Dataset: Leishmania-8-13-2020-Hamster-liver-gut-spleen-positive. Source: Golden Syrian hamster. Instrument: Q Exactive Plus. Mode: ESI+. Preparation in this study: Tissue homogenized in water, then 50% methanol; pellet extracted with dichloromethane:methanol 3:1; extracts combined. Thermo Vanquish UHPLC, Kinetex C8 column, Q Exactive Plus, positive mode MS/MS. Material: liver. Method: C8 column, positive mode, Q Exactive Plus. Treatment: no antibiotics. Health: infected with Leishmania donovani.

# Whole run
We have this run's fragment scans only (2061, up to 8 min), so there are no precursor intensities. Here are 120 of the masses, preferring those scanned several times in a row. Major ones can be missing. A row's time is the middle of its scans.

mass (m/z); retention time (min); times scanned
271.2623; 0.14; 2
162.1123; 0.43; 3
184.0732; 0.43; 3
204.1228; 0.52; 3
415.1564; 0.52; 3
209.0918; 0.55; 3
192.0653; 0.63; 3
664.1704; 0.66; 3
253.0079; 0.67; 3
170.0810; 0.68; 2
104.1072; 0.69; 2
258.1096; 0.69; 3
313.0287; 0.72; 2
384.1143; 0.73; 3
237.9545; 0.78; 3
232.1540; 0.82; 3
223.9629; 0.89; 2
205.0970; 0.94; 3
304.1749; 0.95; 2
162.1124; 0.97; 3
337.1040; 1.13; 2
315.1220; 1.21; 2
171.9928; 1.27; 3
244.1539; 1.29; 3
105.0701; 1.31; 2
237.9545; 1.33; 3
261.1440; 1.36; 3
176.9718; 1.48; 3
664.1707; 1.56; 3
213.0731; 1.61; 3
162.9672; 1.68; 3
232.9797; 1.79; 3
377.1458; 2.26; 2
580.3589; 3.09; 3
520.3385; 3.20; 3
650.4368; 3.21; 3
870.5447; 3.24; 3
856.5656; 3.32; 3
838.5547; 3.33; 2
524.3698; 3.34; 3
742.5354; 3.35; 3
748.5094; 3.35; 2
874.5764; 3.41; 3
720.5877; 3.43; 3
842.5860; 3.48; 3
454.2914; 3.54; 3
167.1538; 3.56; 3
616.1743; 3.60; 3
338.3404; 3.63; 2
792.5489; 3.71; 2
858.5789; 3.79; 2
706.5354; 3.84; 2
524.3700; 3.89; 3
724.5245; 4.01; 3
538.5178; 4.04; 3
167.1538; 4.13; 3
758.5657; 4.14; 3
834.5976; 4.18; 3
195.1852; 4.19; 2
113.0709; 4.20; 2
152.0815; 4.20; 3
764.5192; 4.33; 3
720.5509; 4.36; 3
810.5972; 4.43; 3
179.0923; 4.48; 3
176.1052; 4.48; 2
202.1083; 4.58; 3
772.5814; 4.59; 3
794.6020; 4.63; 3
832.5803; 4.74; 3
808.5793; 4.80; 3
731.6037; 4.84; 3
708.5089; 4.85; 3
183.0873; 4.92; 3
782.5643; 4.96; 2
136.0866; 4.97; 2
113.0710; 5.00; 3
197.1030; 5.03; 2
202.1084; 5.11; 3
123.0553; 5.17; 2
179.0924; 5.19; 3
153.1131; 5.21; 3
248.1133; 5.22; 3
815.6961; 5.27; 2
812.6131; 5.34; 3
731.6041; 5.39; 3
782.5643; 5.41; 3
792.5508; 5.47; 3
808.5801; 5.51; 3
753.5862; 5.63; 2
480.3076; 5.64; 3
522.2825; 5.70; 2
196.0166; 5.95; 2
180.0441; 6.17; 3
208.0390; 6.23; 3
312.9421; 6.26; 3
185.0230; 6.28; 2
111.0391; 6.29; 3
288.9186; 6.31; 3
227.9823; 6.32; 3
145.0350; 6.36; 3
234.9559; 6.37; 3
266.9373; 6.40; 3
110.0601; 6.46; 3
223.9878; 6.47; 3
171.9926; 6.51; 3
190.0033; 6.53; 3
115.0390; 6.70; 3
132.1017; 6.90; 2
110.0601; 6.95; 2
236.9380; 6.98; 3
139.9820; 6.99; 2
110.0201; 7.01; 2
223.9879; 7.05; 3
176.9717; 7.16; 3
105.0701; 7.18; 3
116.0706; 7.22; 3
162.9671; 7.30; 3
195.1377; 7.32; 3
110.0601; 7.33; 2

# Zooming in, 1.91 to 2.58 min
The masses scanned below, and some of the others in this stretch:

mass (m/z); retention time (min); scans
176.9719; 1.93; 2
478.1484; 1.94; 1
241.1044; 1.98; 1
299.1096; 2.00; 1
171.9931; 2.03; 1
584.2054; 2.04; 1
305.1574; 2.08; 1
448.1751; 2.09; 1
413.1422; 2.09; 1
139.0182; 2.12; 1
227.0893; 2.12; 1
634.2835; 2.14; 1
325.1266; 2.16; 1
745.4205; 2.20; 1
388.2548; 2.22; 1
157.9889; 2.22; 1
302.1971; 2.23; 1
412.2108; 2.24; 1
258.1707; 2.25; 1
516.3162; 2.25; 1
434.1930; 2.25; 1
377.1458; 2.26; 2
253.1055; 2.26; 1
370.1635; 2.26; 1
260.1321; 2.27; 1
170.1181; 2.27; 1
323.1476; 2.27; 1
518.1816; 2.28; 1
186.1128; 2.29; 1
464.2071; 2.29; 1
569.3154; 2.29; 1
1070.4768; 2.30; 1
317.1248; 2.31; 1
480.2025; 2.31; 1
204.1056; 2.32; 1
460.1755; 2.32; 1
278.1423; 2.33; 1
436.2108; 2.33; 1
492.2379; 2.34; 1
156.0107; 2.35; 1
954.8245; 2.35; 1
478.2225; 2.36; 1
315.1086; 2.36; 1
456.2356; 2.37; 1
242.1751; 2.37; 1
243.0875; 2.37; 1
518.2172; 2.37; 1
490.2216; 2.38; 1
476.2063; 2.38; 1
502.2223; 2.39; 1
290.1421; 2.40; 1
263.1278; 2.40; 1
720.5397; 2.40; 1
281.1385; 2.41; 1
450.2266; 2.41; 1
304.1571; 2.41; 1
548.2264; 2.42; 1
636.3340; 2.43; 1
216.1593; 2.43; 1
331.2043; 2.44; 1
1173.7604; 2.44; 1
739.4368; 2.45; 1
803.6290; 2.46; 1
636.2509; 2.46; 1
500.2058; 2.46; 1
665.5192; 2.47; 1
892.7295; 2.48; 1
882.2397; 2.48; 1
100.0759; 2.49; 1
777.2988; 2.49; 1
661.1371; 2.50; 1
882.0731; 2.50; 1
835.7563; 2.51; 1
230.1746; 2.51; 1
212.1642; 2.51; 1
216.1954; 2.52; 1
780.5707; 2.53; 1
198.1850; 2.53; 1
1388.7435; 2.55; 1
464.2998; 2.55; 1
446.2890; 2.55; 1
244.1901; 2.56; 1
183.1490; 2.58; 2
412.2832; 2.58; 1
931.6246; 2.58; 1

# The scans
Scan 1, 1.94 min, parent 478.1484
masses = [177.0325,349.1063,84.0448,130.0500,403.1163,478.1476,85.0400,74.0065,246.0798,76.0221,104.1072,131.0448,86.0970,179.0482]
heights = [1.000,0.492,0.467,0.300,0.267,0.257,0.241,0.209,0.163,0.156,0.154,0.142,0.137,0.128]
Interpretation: Neutral losses: C5H7NO3 to 349.1063. Small ions: 130.0500 C5H8NO3+, 104.1072 C5H14NO+, 86.0970 C5H12N+, 85.0400 C3H5N2O+, 84.0448 C4H6NO+. Candidate ion formulas, none certain: C18H28N3O10S+ 0.15.

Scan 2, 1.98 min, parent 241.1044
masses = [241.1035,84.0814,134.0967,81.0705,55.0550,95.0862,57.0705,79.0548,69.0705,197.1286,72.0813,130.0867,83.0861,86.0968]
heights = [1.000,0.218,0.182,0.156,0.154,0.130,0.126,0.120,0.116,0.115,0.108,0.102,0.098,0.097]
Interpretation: Small ions: 134.0967 C9H12N+, 95.0862 C7H11+, 83.0861 C6H11+, 81.0705 C6H9+, 79.0548 C6H7+, 69.0705 C5H9+, 57.0705 C4H9+, 55.0550 C4H7+.

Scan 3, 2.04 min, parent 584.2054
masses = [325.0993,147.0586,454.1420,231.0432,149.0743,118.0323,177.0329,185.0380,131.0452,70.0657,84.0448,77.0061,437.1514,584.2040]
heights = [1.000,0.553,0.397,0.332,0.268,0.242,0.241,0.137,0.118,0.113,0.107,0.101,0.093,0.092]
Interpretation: C21H38N5O10S2+; most likely C21H37N5O10S2 as [M+H]+. No structure assigned.
Candidates for C21H37N5O10S2 [M+H]+, with the chance of each: CC(C)(CO)C(O)C(=O)NCCC(=O)NCCSSCC(NC(=O)CCC(N)C(=O)O)C(=O)NCC(=O)O (in silico), p=0.23; not listed, p=0.77
Peaks: 70.0657: C4H8N+; 77.0061: C2H5OS+; 84.0448: C4H6NO+; 118.0323: C4H8NOS+; 131.0452: C4H7N2O3+; 147.0586: C5H11N2OS+; 149.0743: C5H13N2OS+; 584.2040: C21H38N5O10S2+ (precursor)

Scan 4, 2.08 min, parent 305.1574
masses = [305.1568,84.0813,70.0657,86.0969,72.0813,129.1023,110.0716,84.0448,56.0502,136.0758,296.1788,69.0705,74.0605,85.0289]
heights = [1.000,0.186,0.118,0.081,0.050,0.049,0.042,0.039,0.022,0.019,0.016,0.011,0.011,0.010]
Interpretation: Small ions: 86.0969 C5H12N+, 85.0289 C4H5O2+, 84.0813 C5H10N+, 84.0448 C4H6NO+, 74.0605 C3H8NO+, 72.0813 C4H10N+, 70.0657 C4H8N+, 69.0705 C5H9+, 56.0502 C3H6N+.

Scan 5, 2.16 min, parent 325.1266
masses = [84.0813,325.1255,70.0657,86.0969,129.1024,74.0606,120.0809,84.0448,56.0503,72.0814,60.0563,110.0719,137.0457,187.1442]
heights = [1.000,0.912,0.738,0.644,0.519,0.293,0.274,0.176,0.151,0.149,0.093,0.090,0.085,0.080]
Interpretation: Small ions: 120.0809 C8H10N+, 86.0969 C5H12N+, 84.0813 C5H10N+, 84.0448 C4H6NO+, 74.0606 C3H8NO+, 72.0814 C4H10N+, 70.0657 C4H8N+, 56.0503 C3H6N+.

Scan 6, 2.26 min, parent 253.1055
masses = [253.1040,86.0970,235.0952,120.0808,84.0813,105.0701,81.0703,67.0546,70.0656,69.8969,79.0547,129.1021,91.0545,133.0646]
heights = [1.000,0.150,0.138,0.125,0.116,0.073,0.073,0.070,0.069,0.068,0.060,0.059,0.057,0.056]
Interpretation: Neutral losses: H2O to 235.0952, C6H10O5 to 91.0545. Small ions: 120.0808 C8H10N+, 105.0701 C8H9+, 91.0545 C7H7+, 86.0970 C5H12N+, 84.0813 C5H10N+, 81.0703 C6H9+, 79.0547 C6H7+, 70.0656 C4H8N+, 67.0546 C5H7+.

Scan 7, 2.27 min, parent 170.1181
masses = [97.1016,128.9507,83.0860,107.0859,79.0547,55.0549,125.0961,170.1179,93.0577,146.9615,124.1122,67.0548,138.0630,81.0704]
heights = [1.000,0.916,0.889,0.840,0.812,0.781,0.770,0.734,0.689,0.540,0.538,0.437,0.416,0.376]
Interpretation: Composition C9H16NO2+; not identified further.
Peaks: 55.0549: C4H7+; 67.0548: C5H7+; 79.0547: C6H7+ (C3H9NO2 lost); 81.0704: C6H9+ (C3H7NO2 lost); 83.0860: C6H11+ (C3H5NO2 lost); 93.0577: C6H7N+•; 97.1016: C7H13+ (C2H3NO2 lost); 107.0859: C8H11+ (CH5NO2 lost); 124.1122: C8H14N+ (CH2O2 lost); 125.0961: C8H13O+ (CH3NO lost); 170.1179: C9H16NO2+ (precursor)

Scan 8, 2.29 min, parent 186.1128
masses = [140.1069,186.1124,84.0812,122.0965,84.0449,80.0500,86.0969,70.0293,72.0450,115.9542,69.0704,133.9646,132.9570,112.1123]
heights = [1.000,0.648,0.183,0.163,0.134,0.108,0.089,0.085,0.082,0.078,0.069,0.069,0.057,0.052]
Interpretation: Composition C9H16NO3+; not identified further. Class: Carboxylic acids and derivatives.
Peaks: 69.0704: C5H9+; 70.0293: C3H4NO+; 72.0450: C3H6NO+; 80.0500: C5H6N+; 84.0449: C4H6NO+; 84.0812: C5H10N+; 86.0969: C5H12N+; 112.1123: C7H14N+ (C2H2O3 lost); 122.0965: C8H12N+ (CH2O2 + H2O lost); 140.1069: C8H14NO+ (CH2O2 lost); 186.1124: C9H16NO3+ (precursor)

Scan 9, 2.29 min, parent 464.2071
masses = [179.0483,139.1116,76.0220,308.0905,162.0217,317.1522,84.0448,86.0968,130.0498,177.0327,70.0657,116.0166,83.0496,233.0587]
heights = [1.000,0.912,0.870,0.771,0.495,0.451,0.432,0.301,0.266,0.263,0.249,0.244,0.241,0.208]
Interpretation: [M+H]+ of C19H33N3O8S. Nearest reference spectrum 4-hydroxynonenal glutathione, C(NC(=O)C(CSC(CC=O)C(O)CCCCC)NC(=O)CCC(N)C(=O)O)C(=O)O; the fit is partial, so an isomer is as likely. Compound class: Organic acids and derivatives > Carboxylic acids and derivatives.
Peaks: 76.0220: C2H6NS+; 83.0496: C5H7O+; 84.0448: C4H6NO+; 86.0968: C5H12N+; 116.0166: C4H6NOS+; 130.0498: C5H8NO3+; 139.1116: C9H15O+; 308.0905: C10H18N3O6S+

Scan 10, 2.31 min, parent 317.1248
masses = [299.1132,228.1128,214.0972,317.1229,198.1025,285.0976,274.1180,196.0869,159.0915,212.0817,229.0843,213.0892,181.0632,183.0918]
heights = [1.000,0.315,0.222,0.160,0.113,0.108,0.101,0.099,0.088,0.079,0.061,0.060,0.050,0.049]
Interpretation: C15H17N4O4+; most likely C15H16N4O4 as [M+H]+. No structure assigned. Class: Pteridines and derivatives.
Peaks: 159.0915: C10H11N2+; 183.0918: C12H11N2+; 196.0869: C12H10N3+; 198.1025: C12H12N3+; 212.0817: C12H10N3O+; 214.0972: C12H12N3O+; 228.1128: C13H14N3O+ (C2H3NO3 lost); 274.1180: C14H16N3O3+ (HNCO lost); 285.0976: C14H13N4O3+ (CH4O lost); 299.1132: C15H15N4O3+ (H2O lost); 317.1229: C15H17N4O4+ (precursor)

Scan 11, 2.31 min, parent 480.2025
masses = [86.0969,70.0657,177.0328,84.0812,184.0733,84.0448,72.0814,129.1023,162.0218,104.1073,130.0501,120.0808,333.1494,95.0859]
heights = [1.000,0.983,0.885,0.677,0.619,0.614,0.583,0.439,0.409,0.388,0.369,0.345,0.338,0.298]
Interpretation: Small ions: 130.0501 C5H8NO3+, 120.0808 C8H10N+, 104.1073 C5H14NO+, 95.0859 C7H11+, 86.0969 C5H12N+, 84.0812 C5H10N+, 84.0448 C4H6NO+, 72.0814 C4H10N+, 70.0657 C4H8N+.

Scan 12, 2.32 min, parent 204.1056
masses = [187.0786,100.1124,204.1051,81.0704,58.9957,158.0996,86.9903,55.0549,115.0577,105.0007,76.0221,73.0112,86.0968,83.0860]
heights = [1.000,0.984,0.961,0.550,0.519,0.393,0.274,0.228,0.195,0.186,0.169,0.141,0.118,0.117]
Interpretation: Composition C9H18NO2S+; not identified further. Class: Carboxylic acids and derivatives.
Peaks: 55.0549: C4H7+; 58.9957: C2H3S+; 73.0112: C3H5S+; 76.0221: C2H6NS+; 81.0704: C6H9+; 83.0860: C6H11+; 86.0968: C5H12N+; 86.9903: C3H3OS+; 100.1124: C6H14N+; 105.0007: C3H5O2S+ (C6H13N lost); 115.0577: C6H11S+ (C3H7NO2 lost); 158.0996: C8H16NS+ (CH2O2 lost); 187.0786: C9H15O2S+ (NH3 lost); 204.1051: C9H18NO2S+ (precursor)

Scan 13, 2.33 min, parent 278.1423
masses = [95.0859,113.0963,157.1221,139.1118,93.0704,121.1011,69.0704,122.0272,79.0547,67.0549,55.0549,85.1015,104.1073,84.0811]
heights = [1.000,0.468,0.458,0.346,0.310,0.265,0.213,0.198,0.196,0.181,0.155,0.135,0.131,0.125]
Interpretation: Tentative composition C12H24NO4S+.
Candidates for C12H23NO4S [M+H]+, with the chance of each: S-(4-hydroxynonanal-3-yl)-cysteine, CCCCCC(O)C(CC=O)SCC(N)C(=O)O, p=0.40; not listed, p=0.60
Peaks: 55.0549: C4H7+; 67.0549: C5H7+; 69.0704: C5H9+; 79.0547: C6H7+; 84.0811: C5H10N+; 85.1015: C6H13+; 93.0704: C7H9+; 95.0859: C7H11+; 104.1073: C5H14NO+; 113.0963: C7H13O+; 121.1011: C9H13+; 122.0272: C3H8NO2S+; 139.1118: C9H15O+; 157.1221: C9H17O2+

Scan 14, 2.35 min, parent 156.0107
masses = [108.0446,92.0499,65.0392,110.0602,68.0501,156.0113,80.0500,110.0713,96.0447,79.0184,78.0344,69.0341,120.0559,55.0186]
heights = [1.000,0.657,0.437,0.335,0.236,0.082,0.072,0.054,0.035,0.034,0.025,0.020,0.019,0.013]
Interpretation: Composition C6H6NO2S+; not identified further. Class: Benzene and substituted derivatives.
Peaks: 65.0392: C5H5+ (CHNO2S lost); 68.0501: C4H6N+ (C2O2S lost); 80.0500: C5H6N+ (CO2S lost); 92.0499: C6H6N+ (O2S lost); 108.0446: C6H6NO+ (OS lost); 156.0113: C6H6NO2S+ (precursor)

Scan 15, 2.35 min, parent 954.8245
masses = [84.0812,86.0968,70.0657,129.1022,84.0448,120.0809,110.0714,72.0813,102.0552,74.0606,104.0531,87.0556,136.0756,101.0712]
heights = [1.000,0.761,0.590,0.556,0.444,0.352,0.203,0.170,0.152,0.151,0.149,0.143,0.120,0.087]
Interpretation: Small ions: 120.0809 C8H10N+, 110.0714 C5H8N3+, 102.0552 C4H8NO2+, 101.0712 C4H9N2O+, 87.0556 C3H7N2O+, 86.0968 C5H12N+, 84.0812 C5H10N+, 84.0448 C4H6NO+, 74.0606 C3H8NO+, 72.0813 C4H10N+, 70.0657 C4H8N+.

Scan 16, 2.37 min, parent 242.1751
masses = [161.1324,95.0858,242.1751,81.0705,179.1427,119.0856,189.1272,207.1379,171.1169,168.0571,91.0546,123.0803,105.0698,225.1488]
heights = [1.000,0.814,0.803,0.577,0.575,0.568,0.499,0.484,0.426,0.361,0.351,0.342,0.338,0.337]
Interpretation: Composition C13H24NO3+; not identified further.
Peaks: 81.0705: C6H9+; 91.0546: C7H7+; 95.0858: C7H11+; 105.0698: C8H9+; 119.0856: C9H11+; 123.0803: C8H11O+; 161.1324: C12H17+; 171.1169: C13H15+; 179.1427: C12H19O+ (CH5NO2 lost); 189.1272: C13H17O+ (2 H2O + NH3 lost); 207.1379: C13H19O2+ (H2O + NH3 lost); 225.1488: C13H21O3+ (NH3 lost); 242.1751: C13H24NO3+ (precursor)

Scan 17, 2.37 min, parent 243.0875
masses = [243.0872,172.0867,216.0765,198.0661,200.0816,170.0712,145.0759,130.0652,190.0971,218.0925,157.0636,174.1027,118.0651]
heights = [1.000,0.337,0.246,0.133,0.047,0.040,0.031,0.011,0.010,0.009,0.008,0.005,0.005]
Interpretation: Neutral formula C12H10N4O2 ([M+H]+); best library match lumichrome, SMILES c12nc(O)nc(O)c1nc1cc(C)c(C)cc1n2. Compound class: Pteridines and derivatives.
Peaks: 118.0651: C8H8N+; 130.0652: C9H8N+; 145.0759: C9H9N2+ (C3H2N2O2 lost); 170.0712: C10H8N3+ (C2H3NO2 lost); 172.0867: C10H10N3+ (C2HNO2 lost); 198.0661: C11H8N3O+ (CH3NO lost); 200.0816: C11H10N3O+ (HNCO lost); 216.0765: C11H10N3O2+ (HCN lost); 243.0872: C12H11N4O2+ (precursor)

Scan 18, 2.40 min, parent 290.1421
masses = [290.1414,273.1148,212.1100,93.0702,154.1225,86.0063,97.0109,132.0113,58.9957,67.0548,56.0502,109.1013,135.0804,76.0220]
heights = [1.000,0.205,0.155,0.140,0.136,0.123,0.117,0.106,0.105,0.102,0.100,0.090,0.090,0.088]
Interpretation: C13H24NO4S+; most likely C13H23NO4S as [M+H]+. No structure assigned. Class: Carboxylic acids and derivatives.
Candidates for C13H23NO4S [M+H]+, with the chance of each: COC(=O)CCCCCCCC1NC(C(=O)O)CS1 (in silico), p=0.19; not listed, p=0.81
Peaks: 56.0502: C3H6N+; 58.9957: C2H3S+; 67.0548: C5H7+; 76.0220: C2H6NS+; 86.0063: C3H4NS+; 93.0702: C7H9+; 97.0109: C5H5S+; 109.1013: C8H13+; 132.0113: C4H6NO2S+; 135.0804: C9H11O+; 154.1225: C9H16NO+; 212.1100: C11H18NOS+ (C2H6O3 lost); 273.1148: C13H21O4S+ (NH3 lost); 290.1414: C13H24NO4S+ (precursor)

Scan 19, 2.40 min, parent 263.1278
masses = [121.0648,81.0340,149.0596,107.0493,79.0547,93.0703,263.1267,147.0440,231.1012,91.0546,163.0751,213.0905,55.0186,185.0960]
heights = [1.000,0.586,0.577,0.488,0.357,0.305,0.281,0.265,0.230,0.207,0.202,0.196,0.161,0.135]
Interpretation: Composition C15H19O4+; not identified further.
Peaks: 55.0186: C3H3O+; 79.0547: C6H7+; 81.0340: C5H5O+; 91.0546: C7H7+; 93.0703: C7H9+; 107.0493: C7H7O+; 121.0648: C8H9O+; 147.0440: C9H7O2+; 149.0596: C9H9O2+; 163.0751: C10H11O2+; 185.0960: C13H13O+ (C2H6O3 lost); 213.0905: C14H13O2+; 231.1012: C14H15O3+ (CH4O lost); 263.1267: C15H19O4+ (precursor)

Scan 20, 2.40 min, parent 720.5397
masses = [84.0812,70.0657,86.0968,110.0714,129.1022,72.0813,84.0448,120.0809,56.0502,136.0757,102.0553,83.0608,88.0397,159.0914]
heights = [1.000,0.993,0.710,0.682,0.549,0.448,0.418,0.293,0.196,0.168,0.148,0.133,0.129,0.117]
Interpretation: Small ions: 159.0914 C10H11N2+, 120.0809 C8H10N+, 110.0714 C5H8N3+, 102.0553 C4H8NO2+, 88.0397 C3H6NO2+, 86.0968 C5H12N+, 84.0812 C5H10N+, 84.0448 C4H6NO+, 83.0608 C4H7N2+, 72.0813 C4H10N+, 70.0657 C4H8N+, 56.0502 C3H6N+.

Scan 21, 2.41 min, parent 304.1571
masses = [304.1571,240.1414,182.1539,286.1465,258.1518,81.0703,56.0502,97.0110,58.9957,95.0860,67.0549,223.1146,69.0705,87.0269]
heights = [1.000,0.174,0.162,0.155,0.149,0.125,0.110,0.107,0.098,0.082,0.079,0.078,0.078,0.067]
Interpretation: Composition C14H26NO4S+; not identified further. Class: Carboxylic acids and derivatives.
Peaks: 56.0502: C3H6N+; 58.9957: C2H3S+; 67.0549: C5H7+; 69.0705: C5H9+; 81.0703: C6H9+; 87.0269: C4H7S+; 95.0860: C7H11+; 97.0110: C5H5S+; 182.1539: C11H20NO+; 223.1146: C13H19OS+; 240.1414: C13H22NOS+ (CH2O2 + H2O lost); 258.1518: C13H24NO2S+ (CH2O2 lost); 286.1465: C14H24NO3S+ (H2O lost); 304.1571: C14H26NO4S+ (precursor)

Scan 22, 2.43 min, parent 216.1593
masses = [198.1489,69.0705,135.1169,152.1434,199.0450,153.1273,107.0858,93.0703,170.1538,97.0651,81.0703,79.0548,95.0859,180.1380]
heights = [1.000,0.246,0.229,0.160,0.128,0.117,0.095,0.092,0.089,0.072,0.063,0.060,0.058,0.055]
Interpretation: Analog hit: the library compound | CCCC(C)CC(CN)CC(=O)O | [M+H]+ | delta +27.9949 | +CO. Formula C11H21NO3, [M+H]+. Treat the relationship as a lead only.
Peaks: 69.0705: C5H9+; 79.0548: C6H7+; 81.0703: C6H9+; 93.0703: C7H9+; 95.0859: C7H11+; 97.0651: C6H9O+; 107.0858: C8H11+; 135.1169: C10H15+; 152.1434: C10H18N+ (CH2O2 + H2O lost); 153.1273: C10H17O+ (CH5NO2 lost); 170.1538: C10H20NO+ (CH2O2 lost); 180.1380: C11H18NO+ (2 H2O lost); 198.1489: C11H20NO2+ (H2O lost)

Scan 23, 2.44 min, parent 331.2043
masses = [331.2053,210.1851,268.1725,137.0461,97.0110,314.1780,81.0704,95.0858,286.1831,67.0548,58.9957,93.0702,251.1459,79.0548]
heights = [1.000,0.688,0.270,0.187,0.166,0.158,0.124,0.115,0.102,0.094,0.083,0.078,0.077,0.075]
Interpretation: C16H31N2O3S+; most likely C16H30N2O3S as [M+H]+. No structure assigned.
Peaks: 58.9957: C2H3S+; 67.0548: C5H7+; 79.0548: C6H7+; 81.0704: C6H9+; 93.0702: C7H9+; 95.0858: C7H11+; 97.0110: C5H5S+; 210.1851: C13H24NO+; 251.1459: C15H23OS+; 268.1725: C15H26NOS+ (CH5NO2 lost); 286.1831: C15H28NO2S+ (CH3NO lost); 314.1780: C16H28NO3S+ (NH3 lost); 331.2053: C16H31N2O3S+ (precursor)

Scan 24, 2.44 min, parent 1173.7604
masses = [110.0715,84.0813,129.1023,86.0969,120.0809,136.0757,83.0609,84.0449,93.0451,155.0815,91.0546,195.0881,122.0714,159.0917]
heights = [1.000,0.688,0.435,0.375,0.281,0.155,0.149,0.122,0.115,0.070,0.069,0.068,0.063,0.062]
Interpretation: Small ions: 159.0917 C10H11N2+, 122.0714 C6H8N3+, 120.0809 C8H10N+, 93.0451 C5H5N2+, 91.0546 C7H7+, 86.0969 C5H12N+, 84.0813 C5H10N+, 84.0449 C4H6NO+, 83.0609 C4H7N2+.

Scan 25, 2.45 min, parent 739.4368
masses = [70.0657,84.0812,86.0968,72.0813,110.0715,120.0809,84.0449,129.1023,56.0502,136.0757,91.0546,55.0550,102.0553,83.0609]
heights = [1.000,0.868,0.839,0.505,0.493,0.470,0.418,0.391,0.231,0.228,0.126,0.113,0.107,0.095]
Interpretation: Small ions: 120.0809 C8H10N+, 110.0715 C5H8N3+, 102.0553 C4H8NO2+, 91.0546 C7H7+, 86.0968 C5H12N+, 84.0812 C5H10N+, 84.0449 C4H6NO+, 83.0609 C4H7N2+, 72.0813 C4H10N+, 70.0657 C4H8N+, 56.0502 C3H6N+, 55.0550 C4H7+.

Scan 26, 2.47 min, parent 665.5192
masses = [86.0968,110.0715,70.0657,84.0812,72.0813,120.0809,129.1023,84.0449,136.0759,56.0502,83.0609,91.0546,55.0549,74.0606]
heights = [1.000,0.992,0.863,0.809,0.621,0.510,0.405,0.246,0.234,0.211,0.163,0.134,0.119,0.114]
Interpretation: Small ions: 120.0809 C8H10N+, 110.0715 C5H8N3+, 91.0546 C7H7+, 86.0968 C5H12N+, 84.0812 C5H10N+, 84.0449 C4H6NO+, 83.0609 C4H7N2+, 74.0606 C3H8NO+, 72.0813 C4H10N+, 70.0657 C4H8N+, 56.0502 C3H6N+, 55.0549 C4H7+.

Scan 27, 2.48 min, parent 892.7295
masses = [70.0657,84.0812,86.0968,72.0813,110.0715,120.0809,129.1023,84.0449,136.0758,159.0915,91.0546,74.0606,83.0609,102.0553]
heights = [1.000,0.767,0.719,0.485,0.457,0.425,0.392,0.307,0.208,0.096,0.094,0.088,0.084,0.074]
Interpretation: Small ions: 159.0915 C10H11N2+, 120.0809 C8H10N+, 102.0553 C4H8NO2+, 91.0546 C7H7+, 86.0968 C5H12N+, 84.0812 C5H10N+, 84.0449 C4H6NO+, 83.0609 C4H7N2+, 74.0606 C3H8NO+, 72.0813 C4H10N+, 70.0657 C4H8N+.

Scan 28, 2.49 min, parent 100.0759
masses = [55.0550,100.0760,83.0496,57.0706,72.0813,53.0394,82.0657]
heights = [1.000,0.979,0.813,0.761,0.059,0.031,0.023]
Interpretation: Composition C5H10NO+; not identified further.
Peaks: 55.0550: C4H7+ (CH3NO lost); 57.0706: C4H9+ (HNCO lost); 72.0813: C4H10N+ (CO lost); 83.0496: C5H7O+ (NH3 lost); 100.0760: C5H10NO+ (precursor)

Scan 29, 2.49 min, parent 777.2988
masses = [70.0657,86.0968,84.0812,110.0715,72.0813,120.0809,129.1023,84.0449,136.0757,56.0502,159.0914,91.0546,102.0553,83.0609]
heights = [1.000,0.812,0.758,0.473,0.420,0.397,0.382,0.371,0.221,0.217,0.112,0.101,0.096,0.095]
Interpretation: Small ions: 159.0914 C10H11N2+, 120.0809 C8H10N+, 110.0715 C5H8N3+, 102.0553 C4H8NO2+, 91.0546 C7H7+, 86.0968 C5H12N+, 84.0812 C5H10N+, 84.0449 C4H6NO+, 83.0609 C4H7N2+, 72.0813 C4H10N+, 70.0657 C4H8N+, 56.0502 C3H6N+.

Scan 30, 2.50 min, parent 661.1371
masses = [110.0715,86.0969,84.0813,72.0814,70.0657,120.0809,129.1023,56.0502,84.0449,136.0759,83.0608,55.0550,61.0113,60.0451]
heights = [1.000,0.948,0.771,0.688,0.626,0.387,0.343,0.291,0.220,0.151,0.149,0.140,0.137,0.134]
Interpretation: Small ions: 120.0809 C8H10N+, 86.0969 C5H12N+, 84.0813 C5H10N+, 84.0449 C4H6NO+, 83.0608 C4H7N2+, 72.0814 C4H10N+, 70.0657 C4H8N+, 60.0451 C2H6NO+, 56.0502 C3H6N+, 55.0550 C4H7+.

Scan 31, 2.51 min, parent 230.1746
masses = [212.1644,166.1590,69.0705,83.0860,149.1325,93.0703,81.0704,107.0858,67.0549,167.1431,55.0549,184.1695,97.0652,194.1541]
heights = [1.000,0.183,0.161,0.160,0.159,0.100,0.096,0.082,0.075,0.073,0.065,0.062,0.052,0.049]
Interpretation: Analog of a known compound (CCCC(C)CC(CN)CC(=O)O); mass difference +42.0106, +C2H2O. Formula C12H23NO3, [M+H]+. The scaffold is a hypothesis.
Peaks: 55.0549: C4H7+; 67.0549: C5H7+; 69.0705: C5H9+; 81.0704: C6H9+; 83.0860: C6H11+; 93.0703: C7H9+; 97.0652: C6H9O+; 107.0858: C8H11+; 167.1431: C11H19O+ (CH5NO2 lost); 194.1541: C12H20NO+ (2 H2O lost); 212.1644: C12H22NO2+ (H2O lost)

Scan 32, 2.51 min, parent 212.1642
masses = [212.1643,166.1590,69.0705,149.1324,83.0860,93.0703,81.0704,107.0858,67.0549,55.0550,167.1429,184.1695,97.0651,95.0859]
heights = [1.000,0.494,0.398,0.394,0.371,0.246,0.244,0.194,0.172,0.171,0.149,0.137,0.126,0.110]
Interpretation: Comes out with scan 31, and the two masses fit one molecule, C12H23NO3, as [M+H]+ there and [M+H-H2O]+ here. The ion is then C12H22NO2+.
Peaks: 55.0550: C4H7+; 67.0549: C5H7+; 69.0705: C5H9+; 81.0704: C6H9+; 83.0860: C6H11+; 93.0703: C7H9+; 95.0859: C7H11+; 97.0651: C6H9O+; 107.0858: C8H11+; 149.1324: C11H17+ (CH5NO2 lost); 166.1590: C11H20N+ (CH2O2 lost); 167.1429: C11H19O+ (CH3NO lost); 212.1643: C12H22NO2+ (precursor)

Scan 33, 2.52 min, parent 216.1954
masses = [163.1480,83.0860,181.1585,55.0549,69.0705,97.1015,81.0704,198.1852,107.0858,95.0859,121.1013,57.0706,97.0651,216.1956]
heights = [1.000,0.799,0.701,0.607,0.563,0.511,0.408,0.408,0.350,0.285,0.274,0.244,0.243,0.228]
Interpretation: Composition C12H26NO2+; not identified further. Class: Fatty Acyls.
Peaks: 55.0549: C4H7+; 57.0706: C4H9+; 69.0705: C5H9+; 81.0704: C6H9+; 83.0860: C6H11+; 95.0859: C7H11+; 97.0651: C6H9O+; 97.1015: C7H13+; 107.0858: C8H11+; 121.1013: C9H13+; 163.1480: C12H19+ (2 H2O + NH3 lost); 181.1585: C12H21O+ (H2O + NH3 lost); 198.1852: C12H24NO+ (H2O lost); 216.1956: C12H26NO2+ (precursor)

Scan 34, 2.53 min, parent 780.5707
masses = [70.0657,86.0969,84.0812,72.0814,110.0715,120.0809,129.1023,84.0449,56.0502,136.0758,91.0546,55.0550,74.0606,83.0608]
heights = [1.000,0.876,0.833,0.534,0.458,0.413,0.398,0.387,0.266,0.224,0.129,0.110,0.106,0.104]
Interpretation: Small ions: 120.0809 C8H10N+, 91.0546 C7H7+, 86.0969 C5H12N+, 84.0812 C5H10N+, 84.0449 C4H6NO+, 83.0608 C4H7N2+, 74.0606 C3H8NO+, 72.0814 C4H10N+, 70.0657 C4H8N+, 56.0502 C3H6N+, 55.0550 C4H7+.

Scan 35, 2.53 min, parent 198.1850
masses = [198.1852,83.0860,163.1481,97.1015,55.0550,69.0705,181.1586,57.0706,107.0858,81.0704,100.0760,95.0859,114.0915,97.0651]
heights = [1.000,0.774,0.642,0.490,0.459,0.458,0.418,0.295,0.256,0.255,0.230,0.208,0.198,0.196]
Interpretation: Composition C12H24NO+; not identified further. Class: Fatty Acyls.
Peaks: 55.0550: C4H7+; 57.0706: C4H9+; 69.0705: C5H9+; 81.0704: C6H9+; 83.0860: C6H11+; 95.0859: C7H11+; 97.0651: C6H9O+; 97.1015: C7H13+; 100.0760: C5H10NO+ (C7H14 lost); 107.0858: C8H11+; 114.0915: C6H12NO+ (C6H12 lost); 163.1481: C12H19+ (H2O + NH3 lost); 181.1586: C12H21O+ (NH3 lost); 198.1852: C12H24NO+ (precursor)

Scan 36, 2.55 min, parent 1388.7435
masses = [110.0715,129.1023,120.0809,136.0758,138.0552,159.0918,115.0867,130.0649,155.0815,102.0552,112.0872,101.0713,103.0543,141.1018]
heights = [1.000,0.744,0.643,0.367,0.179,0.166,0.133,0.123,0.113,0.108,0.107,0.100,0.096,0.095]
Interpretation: Small ions: 159.0918 C10H11N2+, 130.0649 C9H8N+, 120.0809 C8H10N+, 115.0867 C5H11N2O+, 103.0543 C8H7+, 102.0552 C4H8NO2+, 101.0713 C4H9N2O+.

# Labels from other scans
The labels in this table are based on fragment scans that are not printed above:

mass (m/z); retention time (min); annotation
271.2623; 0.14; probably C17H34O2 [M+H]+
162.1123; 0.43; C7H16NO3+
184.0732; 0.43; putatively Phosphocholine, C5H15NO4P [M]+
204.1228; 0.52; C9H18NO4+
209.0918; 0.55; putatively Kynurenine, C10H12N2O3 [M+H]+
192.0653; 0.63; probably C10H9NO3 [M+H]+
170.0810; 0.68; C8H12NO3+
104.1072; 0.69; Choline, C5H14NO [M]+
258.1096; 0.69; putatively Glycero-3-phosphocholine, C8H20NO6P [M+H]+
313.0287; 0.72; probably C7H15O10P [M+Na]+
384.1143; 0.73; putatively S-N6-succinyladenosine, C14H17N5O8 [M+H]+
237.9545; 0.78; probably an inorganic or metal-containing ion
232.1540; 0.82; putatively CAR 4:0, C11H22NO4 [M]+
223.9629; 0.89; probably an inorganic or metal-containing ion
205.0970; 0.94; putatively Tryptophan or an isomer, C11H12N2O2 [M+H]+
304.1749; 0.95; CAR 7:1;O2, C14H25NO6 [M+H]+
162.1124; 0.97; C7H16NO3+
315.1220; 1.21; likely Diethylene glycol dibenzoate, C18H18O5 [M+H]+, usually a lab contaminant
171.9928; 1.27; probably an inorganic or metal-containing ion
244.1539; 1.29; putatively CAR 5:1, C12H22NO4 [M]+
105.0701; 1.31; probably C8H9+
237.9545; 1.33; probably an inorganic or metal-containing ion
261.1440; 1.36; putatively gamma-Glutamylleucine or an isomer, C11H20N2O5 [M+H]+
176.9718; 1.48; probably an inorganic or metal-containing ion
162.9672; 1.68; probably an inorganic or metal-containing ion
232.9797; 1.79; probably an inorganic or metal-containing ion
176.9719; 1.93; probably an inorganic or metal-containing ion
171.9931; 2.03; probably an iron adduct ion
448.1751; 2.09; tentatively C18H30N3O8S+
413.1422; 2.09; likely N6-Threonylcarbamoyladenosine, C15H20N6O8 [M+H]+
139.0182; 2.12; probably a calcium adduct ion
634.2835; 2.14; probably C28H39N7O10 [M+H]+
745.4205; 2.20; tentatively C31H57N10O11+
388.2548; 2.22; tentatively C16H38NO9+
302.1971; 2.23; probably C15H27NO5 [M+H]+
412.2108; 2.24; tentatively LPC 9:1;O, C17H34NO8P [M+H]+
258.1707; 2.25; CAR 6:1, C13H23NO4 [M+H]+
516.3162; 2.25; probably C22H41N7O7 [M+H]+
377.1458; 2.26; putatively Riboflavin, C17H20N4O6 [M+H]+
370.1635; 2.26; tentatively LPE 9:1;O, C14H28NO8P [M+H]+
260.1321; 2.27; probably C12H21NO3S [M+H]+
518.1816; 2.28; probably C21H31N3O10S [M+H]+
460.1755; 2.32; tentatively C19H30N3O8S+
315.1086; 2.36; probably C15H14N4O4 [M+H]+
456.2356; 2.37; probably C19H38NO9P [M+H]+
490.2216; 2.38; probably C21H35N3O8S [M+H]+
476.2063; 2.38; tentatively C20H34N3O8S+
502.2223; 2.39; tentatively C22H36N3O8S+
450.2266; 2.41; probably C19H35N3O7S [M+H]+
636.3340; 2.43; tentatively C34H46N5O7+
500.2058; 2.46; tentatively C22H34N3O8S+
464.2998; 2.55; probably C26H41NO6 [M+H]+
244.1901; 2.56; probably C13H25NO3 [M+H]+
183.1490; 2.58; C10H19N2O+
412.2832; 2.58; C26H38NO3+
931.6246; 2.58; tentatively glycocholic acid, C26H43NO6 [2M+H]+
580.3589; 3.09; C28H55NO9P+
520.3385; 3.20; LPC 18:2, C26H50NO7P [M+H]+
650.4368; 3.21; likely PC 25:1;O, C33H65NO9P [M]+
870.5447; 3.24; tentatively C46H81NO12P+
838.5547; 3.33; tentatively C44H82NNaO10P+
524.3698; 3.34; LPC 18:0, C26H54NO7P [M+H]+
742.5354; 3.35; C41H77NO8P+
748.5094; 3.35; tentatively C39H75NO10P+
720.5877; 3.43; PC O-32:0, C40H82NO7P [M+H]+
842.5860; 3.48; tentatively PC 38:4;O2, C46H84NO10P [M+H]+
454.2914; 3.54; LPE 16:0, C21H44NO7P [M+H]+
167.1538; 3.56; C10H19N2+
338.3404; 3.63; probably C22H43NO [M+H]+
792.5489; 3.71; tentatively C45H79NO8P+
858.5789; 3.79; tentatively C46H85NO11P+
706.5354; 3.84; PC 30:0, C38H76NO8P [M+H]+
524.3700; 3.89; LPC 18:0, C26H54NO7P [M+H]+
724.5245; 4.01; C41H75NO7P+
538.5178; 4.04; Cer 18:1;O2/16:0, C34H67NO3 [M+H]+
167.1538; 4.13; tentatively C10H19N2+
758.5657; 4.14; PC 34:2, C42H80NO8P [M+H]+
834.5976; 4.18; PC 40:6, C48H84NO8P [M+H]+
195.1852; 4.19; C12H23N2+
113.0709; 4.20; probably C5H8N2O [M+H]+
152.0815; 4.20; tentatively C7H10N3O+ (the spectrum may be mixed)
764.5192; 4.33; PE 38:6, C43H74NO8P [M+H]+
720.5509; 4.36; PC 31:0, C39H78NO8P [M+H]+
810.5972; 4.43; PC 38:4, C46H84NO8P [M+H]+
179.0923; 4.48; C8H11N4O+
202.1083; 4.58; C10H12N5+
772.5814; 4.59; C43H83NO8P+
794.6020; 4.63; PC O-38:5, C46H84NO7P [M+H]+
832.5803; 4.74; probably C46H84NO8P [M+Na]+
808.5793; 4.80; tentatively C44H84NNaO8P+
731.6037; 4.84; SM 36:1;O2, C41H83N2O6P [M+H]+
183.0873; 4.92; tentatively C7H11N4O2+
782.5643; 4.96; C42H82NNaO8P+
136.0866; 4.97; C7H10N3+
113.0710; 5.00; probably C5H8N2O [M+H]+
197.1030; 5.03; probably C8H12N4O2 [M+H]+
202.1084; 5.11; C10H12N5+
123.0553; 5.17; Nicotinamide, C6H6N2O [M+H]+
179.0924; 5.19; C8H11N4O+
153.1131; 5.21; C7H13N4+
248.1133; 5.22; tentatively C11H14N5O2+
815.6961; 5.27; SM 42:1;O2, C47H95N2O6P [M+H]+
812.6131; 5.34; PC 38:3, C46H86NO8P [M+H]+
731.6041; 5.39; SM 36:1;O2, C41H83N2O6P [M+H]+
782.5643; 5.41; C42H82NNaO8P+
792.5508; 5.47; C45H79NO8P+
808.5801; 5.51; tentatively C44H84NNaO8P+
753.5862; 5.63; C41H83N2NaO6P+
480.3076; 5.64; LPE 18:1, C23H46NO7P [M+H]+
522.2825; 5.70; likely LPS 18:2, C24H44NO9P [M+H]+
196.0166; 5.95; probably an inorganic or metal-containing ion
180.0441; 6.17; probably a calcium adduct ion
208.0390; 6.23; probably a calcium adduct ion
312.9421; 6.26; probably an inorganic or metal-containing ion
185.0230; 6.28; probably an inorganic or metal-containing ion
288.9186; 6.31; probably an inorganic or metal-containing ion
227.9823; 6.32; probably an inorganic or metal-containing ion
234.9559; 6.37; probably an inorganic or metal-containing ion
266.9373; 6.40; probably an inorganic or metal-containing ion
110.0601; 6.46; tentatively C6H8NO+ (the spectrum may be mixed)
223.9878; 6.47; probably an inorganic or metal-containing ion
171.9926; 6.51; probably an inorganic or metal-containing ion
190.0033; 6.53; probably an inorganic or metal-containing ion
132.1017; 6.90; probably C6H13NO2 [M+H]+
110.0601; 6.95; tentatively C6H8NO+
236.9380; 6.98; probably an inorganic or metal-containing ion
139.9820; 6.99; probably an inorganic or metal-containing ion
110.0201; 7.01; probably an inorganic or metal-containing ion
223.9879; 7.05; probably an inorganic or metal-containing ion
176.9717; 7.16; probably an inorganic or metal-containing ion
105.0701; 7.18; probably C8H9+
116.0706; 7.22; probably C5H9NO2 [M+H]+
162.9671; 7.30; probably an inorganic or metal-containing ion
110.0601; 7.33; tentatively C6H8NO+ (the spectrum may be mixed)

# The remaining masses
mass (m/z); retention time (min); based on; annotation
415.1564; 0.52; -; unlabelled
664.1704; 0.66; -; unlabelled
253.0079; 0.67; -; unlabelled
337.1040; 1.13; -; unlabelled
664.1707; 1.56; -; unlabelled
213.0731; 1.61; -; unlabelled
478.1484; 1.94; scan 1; unlabelled
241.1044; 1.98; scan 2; unlabelled
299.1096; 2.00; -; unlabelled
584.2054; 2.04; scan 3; probably C21H37N5O10S2 [M+H]+
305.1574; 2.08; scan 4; unlabelled
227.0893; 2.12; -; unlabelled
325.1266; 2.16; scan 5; unlabelled
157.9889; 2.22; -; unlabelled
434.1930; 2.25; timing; probably [M+Na]+ of the molecule that gives 412.2108 (tentatively LPC 9:1;O)
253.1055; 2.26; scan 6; unlabelled
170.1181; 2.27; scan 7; C9H16NO2+
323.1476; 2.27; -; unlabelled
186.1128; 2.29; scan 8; C9H16NO3+
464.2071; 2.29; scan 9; tentatively 4-hydroxynonenal glutathione or an isomer, C19H33N3O8S [M+H]+
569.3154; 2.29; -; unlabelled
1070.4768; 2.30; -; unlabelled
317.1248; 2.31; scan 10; probably C15H16N4O4 [M+H]+
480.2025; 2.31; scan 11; unlabelled
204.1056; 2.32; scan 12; C9H18NO2S+
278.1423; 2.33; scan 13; tentatively C12H24NO4S+
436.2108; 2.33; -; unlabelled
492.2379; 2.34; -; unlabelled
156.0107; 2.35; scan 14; C6H6NO2S+
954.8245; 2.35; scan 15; unlabelled
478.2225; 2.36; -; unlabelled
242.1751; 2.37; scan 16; C13H24NO3+
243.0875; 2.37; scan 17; putatively lumichrome, C12H10N4O2 [M+H]+
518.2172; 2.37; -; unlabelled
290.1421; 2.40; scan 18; probably C13H23NO4S [M+H]+
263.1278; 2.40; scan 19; C15H19O4+
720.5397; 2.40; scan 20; unlabelled
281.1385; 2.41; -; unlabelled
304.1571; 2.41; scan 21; C14H26NO4S+
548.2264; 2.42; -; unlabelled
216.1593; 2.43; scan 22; probably C11H21NO3 [M+H]+
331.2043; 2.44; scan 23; probably C16H30N2O3S [M+H]+
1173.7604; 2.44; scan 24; unlabelled
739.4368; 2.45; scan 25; unlabelled
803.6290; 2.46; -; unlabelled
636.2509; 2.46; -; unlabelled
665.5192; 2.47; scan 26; unlabelled
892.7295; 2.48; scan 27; unlabelled
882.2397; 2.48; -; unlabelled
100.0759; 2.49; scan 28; C5H10NO+
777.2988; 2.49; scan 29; unlabelled
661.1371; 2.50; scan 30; unlabelled
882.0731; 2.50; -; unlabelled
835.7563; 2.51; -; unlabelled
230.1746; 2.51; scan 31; probably C12H23NO3 [M+H]+
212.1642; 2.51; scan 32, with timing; probably [M+H-H2O]+ of the molecule that gives 230.1746 (C12H23NO3)
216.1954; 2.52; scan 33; C12H26NO2+
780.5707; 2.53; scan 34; unlabelled
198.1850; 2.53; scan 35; C12H24NO+
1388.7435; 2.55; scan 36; unlabelled
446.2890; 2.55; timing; probably [M+H-H2O]+ of the molecule that gives 464.2998 (C26H41NO6)
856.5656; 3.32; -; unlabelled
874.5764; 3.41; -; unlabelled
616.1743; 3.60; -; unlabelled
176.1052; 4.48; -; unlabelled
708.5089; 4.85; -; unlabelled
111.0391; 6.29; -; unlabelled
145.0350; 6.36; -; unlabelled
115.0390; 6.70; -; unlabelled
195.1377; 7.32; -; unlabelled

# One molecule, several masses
- At 2.24 min, 2 masses probably come from one molecule, tentatively LPC 9:1;O (C17H34NO8P): 412.2108 [M+H]+ and 434.1930 [M+Na]+.
- At 2.51 min, 2 masses probably come from one molecule, C12H23NO3: 230.1746 [M+H]+ and 212.1642 [M+H-H2O]+.
- At 2.55 min, 2 masses probably come from one molecule, C26H41NO6: 464.2998 [M+H]+ and 446.2890 [M+H-H2O]+.